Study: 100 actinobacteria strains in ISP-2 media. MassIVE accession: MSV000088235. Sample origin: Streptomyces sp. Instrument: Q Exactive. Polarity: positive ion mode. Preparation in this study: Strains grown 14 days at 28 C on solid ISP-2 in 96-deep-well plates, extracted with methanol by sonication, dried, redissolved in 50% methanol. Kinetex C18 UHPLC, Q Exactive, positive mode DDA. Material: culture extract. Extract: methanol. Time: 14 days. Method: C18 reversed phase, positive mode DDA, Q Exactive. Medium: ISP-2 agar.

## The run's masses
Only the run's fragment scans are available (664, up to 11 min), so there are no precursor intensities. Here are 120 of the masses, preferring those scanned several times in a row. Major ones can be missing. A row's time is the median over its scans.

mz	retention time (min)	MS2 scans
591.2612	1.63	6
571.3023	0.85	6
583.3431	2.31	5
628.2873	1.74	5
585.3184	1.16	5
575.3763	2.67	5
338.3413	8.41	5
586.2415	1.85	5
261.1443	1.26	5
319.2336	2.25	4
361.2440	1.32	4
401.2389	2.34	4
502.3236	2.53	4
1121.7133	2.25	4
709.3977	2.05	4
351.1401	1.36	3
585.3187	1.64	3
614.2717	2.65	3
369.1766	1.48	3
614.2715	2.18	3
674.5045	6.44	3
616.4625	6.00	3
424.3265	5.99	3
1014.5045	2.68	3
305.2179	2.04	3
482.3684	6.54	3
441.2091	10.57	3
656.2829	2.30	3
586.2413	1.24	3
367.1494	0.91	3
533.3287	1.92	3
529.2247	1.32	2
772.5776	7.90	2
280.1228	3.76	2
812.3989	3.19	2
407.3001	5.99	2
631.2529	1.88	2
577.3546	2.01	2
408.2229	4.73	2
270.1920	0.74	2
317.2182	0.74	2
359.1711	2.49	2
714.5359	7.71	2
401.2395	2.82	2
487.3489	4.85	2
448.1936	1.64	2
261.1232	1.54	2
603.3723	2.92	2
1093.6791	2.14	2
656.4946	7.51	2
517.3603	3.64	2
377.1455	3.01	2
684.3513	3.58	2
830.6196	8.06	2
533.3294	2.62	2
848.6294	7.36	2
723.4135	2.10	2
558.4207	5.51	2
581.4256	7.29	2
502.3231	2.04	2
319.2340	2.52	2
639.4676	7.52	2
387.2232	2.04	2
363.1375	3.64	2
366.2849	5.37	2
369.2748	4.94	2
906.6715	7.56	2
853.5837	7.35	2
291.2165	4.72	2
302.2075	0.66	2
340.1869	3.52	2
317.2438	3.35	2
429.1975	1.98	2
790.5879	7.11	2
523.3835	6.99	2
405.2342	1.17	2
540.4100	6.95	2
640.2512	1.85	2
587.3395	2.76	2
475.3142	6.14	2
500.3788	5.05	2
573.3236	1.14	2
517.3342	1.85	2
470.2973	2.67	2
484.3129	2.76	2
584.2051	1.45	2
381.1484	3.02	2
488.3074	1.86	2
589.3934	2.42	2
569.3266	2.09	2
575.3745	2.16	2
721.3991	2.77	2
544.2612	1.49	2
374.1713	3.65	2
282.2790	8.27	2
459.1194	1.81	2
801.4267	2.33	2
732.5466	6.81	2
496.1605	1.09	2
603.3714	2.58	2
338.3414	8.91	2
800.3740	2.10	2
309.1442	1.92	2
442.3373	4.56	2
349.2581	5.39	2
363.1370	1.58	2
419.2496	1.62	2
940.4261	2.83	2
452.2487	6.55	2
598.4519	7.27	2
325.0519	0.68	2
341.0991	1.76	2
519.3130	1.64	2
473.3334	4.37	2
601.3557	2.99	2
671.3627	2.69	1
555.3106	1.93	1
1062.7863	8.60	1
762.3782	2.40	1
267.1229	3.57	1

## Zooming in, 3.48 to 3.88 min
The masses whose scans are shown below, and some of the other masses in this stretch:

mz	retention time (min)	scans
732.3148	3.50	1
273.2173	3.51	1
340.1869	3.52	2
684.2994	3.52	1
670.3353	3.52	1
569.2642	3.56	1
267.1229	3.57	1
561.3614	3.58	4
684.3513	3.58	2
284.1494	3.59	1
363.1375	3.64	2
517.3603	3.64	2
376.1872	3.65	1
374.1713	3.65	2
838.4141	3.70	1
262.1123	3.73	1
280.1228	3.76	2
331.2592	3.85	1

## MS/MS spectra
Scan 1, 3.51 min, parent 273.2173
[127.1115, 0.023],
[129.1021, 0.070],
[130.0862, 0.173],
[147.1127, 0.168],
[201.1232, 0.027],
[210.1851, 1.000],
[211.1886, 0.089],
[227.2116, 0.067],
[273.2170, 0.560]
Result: [M+H]+ of C14H28N2O3; best candidate, uncertain: N(6)-(Octanoyl)lysine, CCCCCCCC(=O)NCCCCC(N)C(=O)O. Confidence 0.69. Class: Carboxylic acids and derivatives.
Ranked candidates for C14H28N2O3 [M+H]+:
N(6)-(Octanoyl)lysine, CCCCCCCC(=O)NCCCCC(N)C(=O)O: 0.69
Lys-C8:0, CCCCCCCC(=O)NC(CCCCN)C(=O)O: 0.11
not listed: 0.20
Peak assignments:
129.1021 C6H13N2O+
130.0862 C6H12NO2+
147.1127 C6H15N2O2+
210.1851 C13H24NO+ loss of CH5NO2
227.2116 C13H27N2O+ loss of CH2O2
273.2170 C14H29N2O3+ precursor

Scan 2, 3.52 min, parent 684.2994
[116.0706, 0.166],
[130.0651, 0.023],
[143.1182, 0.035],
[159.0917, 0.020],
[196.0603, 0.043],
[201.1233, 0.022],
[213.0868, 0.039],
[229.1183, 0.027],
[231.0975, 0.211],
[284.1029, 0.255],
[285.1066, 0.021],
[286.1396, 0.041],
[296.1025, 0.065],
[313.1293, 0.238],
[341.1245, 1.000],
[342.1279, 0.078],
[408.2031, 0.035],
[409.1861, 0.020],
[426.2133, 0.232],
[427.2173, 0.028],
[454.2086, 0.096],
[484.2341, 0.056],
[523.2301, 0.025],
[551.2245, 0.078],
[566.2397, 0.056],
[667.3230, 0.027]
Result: Ion C32H42N7O10+, likely [M+H]+ of C32H41N7O10; structure open. Confidence 1.00.
Peak assignments:
116.0706 C5H10NO2+
196.0603 C9H10NO4+
231.0975 C9H15N2O5+
284.1029 C15H14N3O3+
286.1396 C12H20N3O5+
296.1025 C16H14N3O3+
313.1293 C16H17N4O3+
341.1245 C17H17N4O4+
551.2245 C27H31N6O7+

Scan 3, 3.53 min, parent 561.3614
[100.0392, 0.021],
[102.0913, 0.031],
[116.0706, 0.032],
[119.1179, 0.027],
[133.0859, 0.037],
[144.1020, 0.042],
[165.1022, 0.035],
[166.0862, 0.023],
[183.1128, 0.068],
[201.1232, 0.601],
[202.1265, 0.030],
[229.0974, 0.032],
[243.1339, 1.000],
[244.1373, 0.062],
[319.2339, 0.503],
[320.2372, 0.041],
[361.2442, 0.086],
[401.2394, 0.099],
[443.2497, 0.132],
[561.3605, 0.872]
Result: Neutral formula C25H48N6O8 ([M+H]+); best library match deferoxamine, SMILES CC(=O)N(O)CCCCCNC(=O)CCC(=O)N(O)CCCCCNC(=O)CCC(=O)N(O)CCCCCN.
Peak assignments:
100.0392 C4H6NO2+
102.0913 C5H12NO+
119.1179 C5H15N2O+ (*N(O)CCCCCN)
144.1020 C7H14NO2+ (*CCCCCN(O)C(C)=O)
165.1022 C9H13N2O+
166.0862 C9H12NO2+
183.1128 C9H15N2O2+
201.1232 C9H17N2O3+
243.1339 C11H19N2O4+ (*C(=O)CCC(=O)NCCCCCN(O)C(C)=O)
319.2339 C14H31N4O4+ (*N(O)CCCCCNC(=O)CCC(=O)N(O)CCCCCN)
361.2442 C16H33N4O5+
401.2394 C18H33N4O6+
443.2497 C20H35N4O7+
561.3605 C25H49N6O8+ precursor

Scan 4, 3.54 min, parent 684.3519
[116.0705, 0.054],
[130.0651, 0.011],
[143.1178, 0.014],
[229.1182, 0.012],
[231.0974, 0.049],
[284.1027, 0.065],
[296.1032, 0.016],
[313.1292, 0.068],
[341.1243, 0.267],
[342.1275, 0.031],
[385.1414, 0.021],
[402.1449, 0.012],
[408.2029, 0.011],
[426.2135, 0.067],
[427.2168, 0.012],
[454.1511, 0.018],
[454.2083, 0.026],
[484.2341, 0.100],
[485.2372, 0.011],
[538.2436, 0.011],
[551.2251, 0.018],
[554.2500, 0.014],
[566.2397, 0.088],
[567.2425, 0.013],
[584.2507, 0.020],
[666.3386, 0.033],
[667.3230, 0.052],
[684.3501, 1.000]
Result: Level 4: C34H46FN7O7 | [M+H]+.
Peak assignments:
116.0705 C5H10NO2+
130.0651 C9H8N+
143.1178 C7H15N2O+
229.1182 C10H17N2O4+
231.0974 C9H15N2O5+
284.1027 C15H14N3O3+
454.1511 C22H21FN5O5+
551.2251 C27H31N6O7+
554.2500 C27H33FN7O5+
566.2397 C29H33FN5O6+
584.2507 C29H35FN5O7+
666.3386 C34H45FN7O6+ loss of H2O
667.3230 C34H44FN6O7+ loss of NH3
684.3501 C34H47FN7O7+ precursor

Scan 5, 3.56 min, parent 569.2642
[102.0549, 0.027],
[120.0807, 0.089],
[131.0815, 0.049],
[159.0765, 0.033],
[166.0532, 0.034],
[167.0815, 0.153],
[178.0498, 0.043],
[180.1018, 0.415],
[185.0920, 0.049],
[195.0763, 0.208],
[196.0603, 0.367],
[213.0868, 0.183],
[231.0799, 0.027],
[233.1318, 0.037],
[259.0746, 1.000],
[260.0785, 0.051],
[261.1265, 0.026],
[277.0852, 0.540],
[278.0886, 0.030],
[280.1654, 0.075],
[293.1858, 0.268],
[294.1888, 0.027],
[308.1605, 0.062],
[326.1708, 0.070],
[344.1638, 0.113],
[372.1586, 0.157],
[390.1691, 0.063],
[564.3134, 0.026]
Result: Small ions: 167.0815 C8H11N2O2+, 120.0807 C8H10N+. Ranked ion formulas (unconfirmed): C26H41N4O8S+, score 0.13. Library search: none.

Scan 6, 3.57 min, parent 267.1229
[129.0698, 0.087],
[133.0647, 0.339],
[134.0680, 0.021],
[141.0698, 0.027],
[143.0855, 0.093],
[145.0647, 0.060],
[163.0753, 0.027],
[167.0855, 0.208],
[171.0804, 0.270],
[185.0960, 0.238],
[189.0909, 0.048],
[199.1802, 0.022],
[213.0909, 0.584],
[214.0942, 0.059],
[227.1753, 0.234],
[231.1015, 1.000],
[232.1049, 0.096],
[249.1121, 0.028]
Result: Composition C14H19O5+; not identified further. Confidence 0.91.
Peak assignments:
129.0698 C10H9+
133.0647 C9H9O+
143.0855 C11H11+
145.0647 C10H9O+
167.0855 C13H11+
171.0804 C12H11O+
185.0960 C13H13O+
189.0909 C12H13O2+ loss of C2H6O3
213.0909 C14H13O2+ loss of 3 H2O
231.1015 C14H15O3+ loss of 2 H2O

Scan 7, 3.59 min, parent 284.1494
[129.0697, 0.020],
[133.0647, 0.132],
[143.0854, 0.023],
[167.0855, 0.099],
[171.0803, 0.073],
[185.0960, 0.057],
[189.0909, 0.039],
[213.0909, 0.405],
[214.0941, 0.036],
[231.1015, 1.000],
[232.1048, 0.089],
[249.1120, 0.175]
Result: Ion formula probably C14H22NO5+. Confidence 0.81.
Peak assignments:
133.0647 C9H9O+
167.0855 C13H11+
171.0803 C12H11O+
185.0960 C13H13O+
213.0909 C14H13O2+
231.1015 C14H15O3+ loss of 2 H2O + NH3
249.1120 C14H17O4+ loss of H2O + NH3

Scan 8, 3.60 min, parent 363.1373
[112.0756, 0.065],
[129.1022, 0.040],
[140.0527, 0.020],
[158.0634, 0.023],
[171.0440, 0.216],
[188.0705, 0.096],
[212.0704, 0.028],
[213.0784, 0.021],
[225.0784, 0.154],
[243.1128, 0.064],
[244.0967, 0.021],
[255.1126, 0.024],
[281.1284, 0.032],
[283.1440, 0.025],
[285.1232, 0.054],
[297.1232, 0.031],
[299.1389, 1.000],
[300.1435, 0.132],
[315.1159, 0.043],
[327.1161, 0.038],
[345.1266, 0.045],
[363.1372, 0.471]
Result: Ion formula probably C18H23N2O4S+. Confidence 0.61.
Peak assignments:
112.0756 C6H10NO+
129.1022 C6H13N2O+
188.0705 C11H10NO2+
225.0784 C14H11NO2+•
243.1128 C14H15N2O2+
285.1232 C16H17N2O3+ loss of C2H6OS
299.1389 C17H19N2O3+ loss of CH4OS
315.1159 C17H19N2O2S+ loss of CH4O2
345.1266 C18H21N2O3S+ loss of H2O
363.1372 C18H23N2O4S+ precursor

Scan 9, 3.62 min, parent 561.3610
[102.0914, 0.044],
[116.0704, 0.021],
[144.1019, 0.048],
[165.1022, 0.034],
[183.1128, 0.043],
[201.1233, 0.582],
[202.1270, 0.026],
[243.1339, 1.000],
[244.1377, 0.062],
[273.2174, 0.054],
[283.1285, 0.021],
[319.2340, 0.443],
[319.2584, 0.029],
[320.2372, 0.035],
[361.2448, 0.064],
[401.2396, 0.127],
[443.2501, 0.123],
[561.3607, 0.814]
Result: deferoxamine, C25H48N6O8, [M+H]+, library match (level 2). SMILES CC(=O)N(O)CCCCCNC(=O)CCC(=O)N(O)CCCCCNC(=O)CCC(=O)N(O)CCCCCN.
Peak assignments:
102.0914 C5H12NO+
144.1019 C7H14NO2+ (*CCCCCN(O)C(C)=O)
165.1022 C9H13N2O+
183.1128 C9H15N2O2+
201.1233 C9H17N2O3+
243.1339 C11H19N2O4+ (*C(=O)CCC(=O)NCCCCCN(O)C(C)=O)
283.1285 C13H19N2O5+
319.2340 C14H31N4O4+ (*N(O)CCCCCNC(=O)CCC(=O)N(O)CCCCCN)
361.2448 C16H33N4O5+
401.2396 C18H33N4O6+
443.2501 C20H35N4O7+
561.3607 C25H49N6O8+ precursor

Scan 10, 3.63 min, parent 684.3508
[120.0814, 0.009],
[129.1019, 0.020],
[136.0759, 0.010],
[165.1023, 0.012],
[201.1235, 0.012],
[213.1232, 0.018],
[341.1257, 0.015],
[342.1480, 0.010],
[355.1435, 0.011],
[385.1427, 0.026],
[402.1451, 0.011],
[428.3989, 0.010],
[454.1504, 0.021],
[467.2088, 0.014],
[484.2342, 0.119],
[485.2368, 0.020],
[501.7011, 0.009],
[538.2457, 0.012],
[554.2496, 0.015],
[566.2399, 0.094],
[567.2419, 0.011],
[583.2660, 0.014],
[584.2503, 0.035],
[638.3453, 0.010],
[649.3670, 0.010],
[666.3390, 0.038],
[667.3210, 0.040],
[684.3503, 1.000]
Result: Formula only (level 4): C35H47F2N7O3S, [M+H]+.
Peak assignments:
129.1019 C6H13N2O+
165.1023 C9H13N2O+
201.1235 C9H17N2O3+
355.1435 C23H19N2O2+
402.1451 C21H22F2N3OS+
454.1504 C23H22F2N5OS+
538.2457 C29H34F2N5OS+
554.2496 C28H34F2N7OS+
566.2399 C30H34F2N5O2S+
583.2660 C30H37F2N6O2S+
584.2503 C30H36F2N5O3S+
638.3453 C34H46F2N7OS+ loss of CH2O2
666.3390 C35H46F2N7O2S+ loss of H2O
667.3210 C35H45F2N6O3S+ loss of NH3
684.3503 C35H48F2N7O3S+ precursor

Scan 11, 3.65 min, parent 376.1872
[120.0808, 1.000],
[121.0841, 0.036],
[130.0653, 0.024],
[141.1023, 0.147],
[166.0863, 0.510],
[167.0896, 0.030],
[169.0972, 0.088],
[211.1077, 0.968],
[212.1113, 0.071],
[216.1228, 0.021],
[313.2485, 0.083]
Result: Ion C19H26N3O5+, likely [M+H]+ of C19H25N3O5; structure open. Confidence 0.96. Class: Carboxylic acids and derivatives.
Ranked candidates for C19H25N3O5 [M+H]+:
CC(C)CC1NC(=O)C(CC(=O)NC(Cc2ccccc2)C(=O)O)NC1=O (in silico): 0.22
not listed: 0.78
Peak assignments:
120.0808 C8H10N+
141.1023 C7H13N2O+
166.0863 C9H12NO2+
169.0972 C8H13N2O2+
211.1077 C10H15N2O3+

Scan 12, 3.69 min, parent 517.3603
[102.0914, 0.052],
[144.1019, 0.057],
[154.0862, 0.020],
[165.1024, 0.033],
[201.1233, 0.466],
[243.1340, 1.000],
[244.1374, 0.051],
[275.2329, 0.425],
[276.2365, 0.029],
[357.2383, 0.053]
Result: Small ions: 144.1019 C7H14NO2+, 102.0914 C5H12NO+. No formula scored well. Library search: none.

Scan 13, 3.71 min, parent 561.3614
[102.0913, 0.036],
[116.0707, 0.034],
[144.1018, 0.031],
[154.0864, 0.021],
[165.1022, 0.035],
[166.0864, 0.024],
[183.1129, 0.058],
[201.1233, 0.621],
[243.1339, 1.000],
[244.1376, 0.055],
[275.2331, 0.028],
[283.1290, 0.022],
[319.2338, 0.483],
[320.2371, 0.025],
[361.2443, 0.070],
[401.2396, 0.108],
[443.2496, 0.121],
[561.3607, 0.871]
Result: C25H48N6O8, seen as [M+H]+. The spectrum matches deferoxamine, CC(=O)N(O)CCCCCNC(=O)CCC(=O)N(O)CCCCCNC(=O)CCC(=O)N(O)CCCCCN (MSI level 2). Belongs to Carboxylic acids and derivatives.
Peak assignments:
102.0913 C5H12NO+
144.1018 C7H14NO2+ (*CCCCCN(O)C(C)=O)
154.0864 C8H12NO2+
165.1022 C9H13N2O+
166.0864 C9H12NO2+
183.1129 C9H15N2O2+
201.1233 C9H17N2O3+
243.1339 C11H19N2O4+ (*C(=O)CCC(=O)NCCCCCN(O)C(C)=O)
283.1290 C13H19N2O5+
319.2338 C14H31N4O4+ (*N(O)CCCCCNC(=O)CCC(=O)N(O)CCCCCN)
361.2443 C16H33N4O5+
401.2396 C18H33N4O6+
443.2496 C20H35N4O7+
561.3607 C25H49N6O8+ precursor

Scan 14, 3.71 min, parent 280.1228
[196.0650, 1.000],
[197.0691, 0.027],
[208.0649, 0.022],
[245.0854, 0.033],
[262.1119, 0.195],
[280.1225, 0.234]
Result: Ion C12H18N5OS+, likely [M+H]+ of C12H17N5OS; structure open. Confidence 0.97.
Ranked candidates for C12H17N5OS [M+H]+:
CSc1nc(NCC=C(C)CO)c2c(ncn2C)n1: 0.19
CSc1nc(NCC=C(C)CO)c2ncn(C)c2n1 (in silico): 0.06
CSc1nc(N(C)CC=C(C)CO)c2[nH]cnc2n1 (in silico): 0.04
not listed: 0.71
Peak assignments:
196.0650 C7H10N5S+ loss of C5H8O
262.1119 C12H16N5S+ loss of H2O
280.1225 C12H18N5OS+ precursor

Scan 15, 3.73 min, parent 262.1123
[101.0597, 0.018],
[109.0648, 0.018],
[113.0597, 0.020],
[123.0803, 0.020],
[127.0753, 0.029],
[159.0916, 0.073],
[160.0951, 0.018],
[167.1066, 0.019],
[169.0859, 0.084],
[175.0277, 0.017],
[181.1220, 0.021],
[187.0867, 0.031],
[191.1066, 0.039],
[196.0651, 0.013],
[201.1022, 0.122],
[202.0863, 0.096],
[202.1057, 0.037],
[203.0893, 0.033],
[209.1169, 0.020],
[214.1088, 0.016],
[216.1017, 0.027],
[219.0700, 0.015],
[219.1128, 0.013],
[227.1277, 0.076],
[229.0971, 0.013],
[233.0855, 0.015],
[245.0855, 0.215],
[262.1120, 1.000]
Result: Ion formula probably C12H16N5S+. This ion alone may not settle the call.

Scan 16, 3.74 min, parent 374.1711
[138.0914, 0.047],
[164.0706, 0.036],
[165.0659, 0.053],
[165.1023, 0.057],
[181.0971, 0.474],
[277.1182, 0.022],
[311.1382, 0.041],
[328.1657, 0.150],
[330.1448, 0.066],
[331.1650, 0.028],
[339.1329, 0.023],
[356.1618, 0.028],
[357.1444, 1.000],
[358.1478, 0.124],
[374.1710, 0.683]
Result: Composition C19H24N3O5+; not identified further. Confidence 0.98.
Peak assignments:
138.0914 C8H12NO+
165.0659 C8H9N2O2+
165.1023 C9H13N2O+
181.0971 C9H13N2O2+
311.1382 C18H19N2O3+ loss of CH5NO2
328.1657 C18H22N3O3+ loss of CH2O2
330.1448 C17H20N3O4+ loss of C2H4O
357.1444 C19H21N2O5+ loss of NH3
374.1710 C19H24N3O5+ precursor

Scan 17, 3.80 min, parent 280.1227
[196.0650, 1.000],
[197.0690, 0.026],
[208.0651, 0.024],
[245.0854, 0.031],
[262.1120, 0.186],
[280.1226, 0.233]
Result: Ion C12H18N5OS+, likely [M+H]+ of C12H17N5OS; structure open. Confidence 0.97.
Ranked candidates for C12H17N5OS [M+H]+:
CSc1nc(NCC=C(C)CO)c2c(ncn2C)n1: 0.19
CSc1nc(NCC=C(C)CO)c2ncn(C)c2n1 (in silico): 0.06
CSc1nc(N(C)CC=C(C)CO)c2[nH]cnc2n1 (in silico): 0.04
not listed: 0.71
Peak assignments:
196.0650 C7H10N5S+ loss of C5H8O
262.1120 C12H16N5S+ loss of H2O
280.1226 C12H18N5OS+ precursor

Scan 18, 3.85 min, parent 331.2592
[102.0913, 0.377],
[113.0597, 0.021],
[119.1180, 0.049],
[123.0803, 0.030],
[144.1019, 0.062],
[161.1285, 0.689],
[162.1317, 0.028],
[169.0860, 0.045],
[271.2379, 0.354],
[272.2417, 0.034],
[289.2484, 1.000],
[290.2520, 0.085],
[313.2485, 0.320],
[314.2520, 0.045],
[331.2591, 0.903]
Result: Ion formula probably C17H35N2O4+. Confidence 0.60.
Peak assignments:
102.0913 C5H12NO+
119.1180 C5H15N2O+
144.1019 C7H14NO2+
161.1285 C7H17N2O2+
169.0860 C9H13O3+
271.2379 C15H31N2O2+ loss of C2H4O2
289.2484 C15H33N2O3+ loss of C2H2O
313.2485 C17H33N2O3+ loss of H2O
331.2591 C17H35N2O4+ precursor

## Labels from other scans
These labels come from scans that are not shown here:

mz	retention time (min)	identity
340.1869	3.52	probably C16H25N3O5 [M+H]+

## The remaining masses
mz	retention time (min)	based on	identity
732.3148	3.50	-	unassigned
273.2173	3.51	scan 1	tentatively N(6)-(Octanoyl)lysine, C14H28N2O3 [M+H]+
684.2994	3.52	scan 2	probably C32H41N7O10 [M+H]+
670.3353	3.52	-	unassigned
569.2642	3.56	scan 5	unassigned
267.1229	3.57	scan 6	C14H19O5+
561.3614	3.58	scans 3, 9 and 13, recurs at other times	putatively deferoxamine, C25H48N6O8 [M+H]+ (perhaps background, or a peak's tail)
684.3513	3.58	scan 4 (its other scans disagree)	probably C34H46FN7O7 [M+H]+
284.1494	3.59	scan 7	tentatively C14H22NO5+
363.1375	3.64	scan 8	tentatively C18H23N2O4S+
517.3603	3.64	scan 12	unassigned
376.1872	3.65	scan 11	probably C19H25N3O5 [M+H]+
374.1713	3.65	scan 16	C19H24N3O5+
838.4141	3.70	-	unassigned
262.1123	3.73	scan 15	tentatively C12H16N5S+
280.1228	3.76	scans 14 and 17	probably C12H17N5OS [M+H]+
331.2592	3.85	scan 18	tentatively C17H35N2O4+